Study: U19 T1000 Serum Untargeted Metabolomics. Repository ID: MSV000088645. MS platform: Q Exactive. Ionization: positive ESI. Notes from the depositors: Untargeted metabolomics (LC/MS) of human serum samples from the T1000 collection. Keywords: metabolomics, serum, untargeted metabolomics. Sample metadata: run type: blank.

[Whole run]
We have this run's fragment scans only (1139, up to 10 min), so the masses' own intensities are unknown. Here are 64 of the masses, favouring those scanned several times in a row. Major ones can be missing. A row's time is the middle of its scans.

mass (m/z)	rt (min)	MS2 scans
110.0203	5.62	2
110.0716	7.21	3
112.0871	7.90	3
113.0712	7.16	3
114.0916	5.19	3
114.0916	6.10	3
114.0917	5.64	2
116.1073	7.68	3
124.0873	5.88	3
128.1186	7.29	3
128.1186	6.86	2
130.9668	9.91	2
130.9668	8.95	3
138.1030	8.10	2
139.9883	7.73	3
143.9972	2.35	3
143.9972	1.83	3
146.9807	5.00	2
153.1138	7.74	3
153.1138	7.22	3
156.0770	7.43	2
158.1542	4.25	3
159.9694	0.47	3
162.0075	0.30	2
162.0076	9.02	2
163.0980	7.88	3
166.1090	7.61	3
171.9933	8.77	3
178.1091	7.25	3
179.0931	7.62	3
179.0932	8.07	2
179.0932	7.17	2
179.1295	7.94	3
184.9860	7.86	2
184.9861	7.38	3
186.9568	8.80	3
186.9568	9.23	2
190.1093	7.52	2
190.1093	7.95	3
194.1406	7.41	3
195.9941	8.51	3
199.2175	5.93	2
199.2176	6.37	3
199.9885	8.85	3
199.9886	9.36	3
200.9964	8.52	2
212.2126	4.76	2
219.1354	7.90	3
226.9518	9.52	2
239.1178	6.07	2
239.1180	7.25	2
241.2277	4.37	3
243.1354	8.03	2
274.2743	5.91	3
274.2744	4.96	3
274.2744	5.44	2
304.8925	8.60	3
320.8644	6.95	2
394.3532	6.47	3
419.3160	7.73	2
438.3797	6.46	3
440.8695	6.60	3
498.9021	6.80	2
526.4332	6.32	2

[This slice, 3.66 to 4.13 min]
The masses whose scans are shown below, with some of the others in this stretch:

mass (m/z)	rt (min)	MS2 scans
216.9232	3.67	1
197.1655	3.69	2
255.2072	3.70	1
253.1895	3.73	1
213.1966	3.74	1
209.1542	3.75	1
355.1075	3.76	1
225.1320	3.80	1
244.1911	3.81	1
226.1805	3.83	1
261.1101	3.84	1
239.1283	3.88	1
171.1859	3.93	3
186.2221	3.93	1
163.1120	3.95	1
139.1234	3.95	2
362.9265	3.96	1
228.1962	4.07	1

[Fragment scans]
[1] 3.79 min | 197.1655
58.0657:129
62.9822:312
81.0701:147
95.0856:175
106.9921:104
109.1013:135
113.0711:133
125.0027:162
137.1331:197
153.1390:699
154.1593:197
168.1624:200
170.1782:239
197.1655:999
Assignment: Best ion formula, uncertain: C11H21N2O+. (p = 0.66).
Possible structures for C11H20N2O [M+H]+ (probability):
  0.10 CC(C)=CCCC(C)=CCNC(N)=O (in silico)
  0.90 something else
Peak formulas, by exact mass:
  58.0657 = C3H8N+ (C8H13NO lost)
  81.0701 = C6H9+ (C5H12N2O lost)
  95.0856 = C7H11+ (C4H10N2O lost)
  109.1013 = C8H13+ (C3H8N2O lost)
  113.0711 = C5H9N2O+ (C6H12 lost)
  137.1331 = C10H17+ (CH4N2O lost)
  153.1390 = C9H17N2+ (C2H4O lost)
  154.1593 = C10H20N+ (HNCO lost)
  197.1655 = C11H21N2O+ precursor

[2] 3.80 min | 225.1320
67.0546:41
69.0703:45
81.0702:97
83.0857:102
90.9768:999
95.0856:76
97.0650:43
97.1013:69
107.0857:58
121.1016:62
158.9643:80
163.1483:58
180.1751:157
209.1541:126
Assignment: Best ion formula, uncertain: C12H18NO3+. The selected precursor is its M+1 isotope peak.

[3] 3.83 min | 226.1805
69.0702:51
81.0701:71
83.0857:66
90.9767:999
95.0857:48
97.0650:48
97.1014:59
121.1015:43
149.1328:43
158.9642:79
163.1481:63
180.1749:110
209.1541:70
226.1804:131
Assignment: Best ion formula, uncertain: C13H24NO2+. Some main peaks are unassigned, so the spectrum may be mixed.

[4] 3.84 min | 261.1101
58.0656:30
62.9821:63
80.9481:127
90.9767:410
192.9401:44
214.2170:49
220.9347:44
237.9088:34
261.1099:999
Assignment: Ion formula C13H18NaO4+; adduct and structure open. Another ion of the same compound would help confirm this.

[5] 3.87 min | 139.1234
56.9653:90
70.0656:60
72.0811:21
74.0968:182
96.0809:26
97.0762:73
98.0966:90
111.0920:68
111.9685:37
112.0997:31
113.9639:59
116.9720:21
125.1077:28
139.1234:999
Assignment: Best ion formula, uncertain: C8H15N2+. This spectrum alone may not be enough to confirm it. (p = 0.83).
Peak formulas, by exact mass:
  70.0656 = C4H8N+ (C4H7N lost)
  72.0811 = C4H10N+ (C4H5N lost)
  74.0968 = C4H12N+ (C4H3N lost)
  96.0809 = C6H10N+ (C2H5N lost)
  97.0762 = C5H9N2+ (C3H6 lost)
  98.0966 = C6H12N+ (C2H3N lost)
  111.0920 = C6H11N2+ (C2H4 lost)
  125.1077 = C7H13N2+ (CH2 lost)
  139.1234 = C8H15N2+ precursor

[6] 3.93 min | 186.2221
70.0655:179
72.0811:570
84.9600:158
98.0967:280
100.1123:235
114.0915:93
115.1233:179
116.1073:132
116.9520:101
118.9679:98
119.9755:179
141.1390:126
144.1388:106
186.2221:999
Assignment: Best ion formula, uncertain: C12H28N+.

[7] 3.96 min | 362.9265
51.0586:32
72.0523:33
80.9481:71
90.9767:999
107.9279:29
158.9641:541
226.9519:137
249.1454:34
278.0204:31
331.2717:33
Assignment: Reads as salt cluster ion. (p = 0.94)

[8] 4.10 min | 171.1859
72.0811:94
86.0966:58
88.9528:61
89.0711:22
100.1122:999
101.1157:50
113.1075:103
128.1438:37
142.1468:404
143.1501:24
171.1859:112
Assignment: C10H23N2+; most likely C10H22N2 as [M+H]+. No structure assigned. (p = 0.88).
Possible structures for C10H22N2 [M+H]+ (probability):
  0.17 N,N,N',N'-tetraethylethene-1,2-diamine, CCN(C=CN(CC)CC)CC
  0.83 something else
Peak formulas, by exact mass:
  72.0811 = C4H10N+ (C6H13N lost)
  86.0966 = C5H12N+ (C5H11N lost)
  100.1122 = C6H14N+ (C4H9N lost)
  113.1075 = C6H13N2+ (C4H10 lost)
  171.1859 = C10H23N2+ precursor

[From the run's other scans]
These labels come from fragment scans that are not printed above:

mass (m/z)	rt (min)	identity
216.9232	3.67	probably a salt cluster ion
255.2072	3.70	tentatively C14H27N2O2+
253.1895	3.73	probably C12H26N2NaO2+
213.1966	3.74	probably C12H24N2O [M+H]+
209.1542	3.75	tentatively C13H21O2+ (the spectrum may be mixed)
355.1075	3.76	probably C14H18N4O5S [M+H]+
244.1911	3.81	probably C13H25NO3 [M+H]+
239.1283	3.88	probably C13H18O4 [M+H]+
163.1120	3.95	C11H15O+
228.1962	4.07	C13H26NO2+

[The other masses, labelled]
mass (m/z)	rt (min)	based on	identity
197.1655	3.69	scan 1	tentatively C11H21N2O+
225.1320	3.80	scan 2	perhaps an isotope peak of C12H18NO3+
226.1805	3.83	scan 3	tentatively C13H24NO2+ (the spectrum may be mixed)
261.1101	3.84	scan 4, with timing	probably [M+Na]+ of the molecule that gives 239.1283 (C13H18O4)
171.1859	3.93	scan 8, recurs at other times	probably C10H22N2 [M+H]+ (perhaps background, or a peak's tail)
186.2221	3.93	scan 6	tentatively C12H28N+
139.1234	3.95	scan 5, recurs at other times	tentatively C8H15N2+ (perhaps background, or a peak's tail)
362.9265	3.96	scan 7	probably a salt cluster ion

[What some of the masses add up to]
- At 3.88 min, 2 masses probably come from one molecule, C13H18O4: 239.1283 [M+H]+ and 261.1101 [M+Na]+.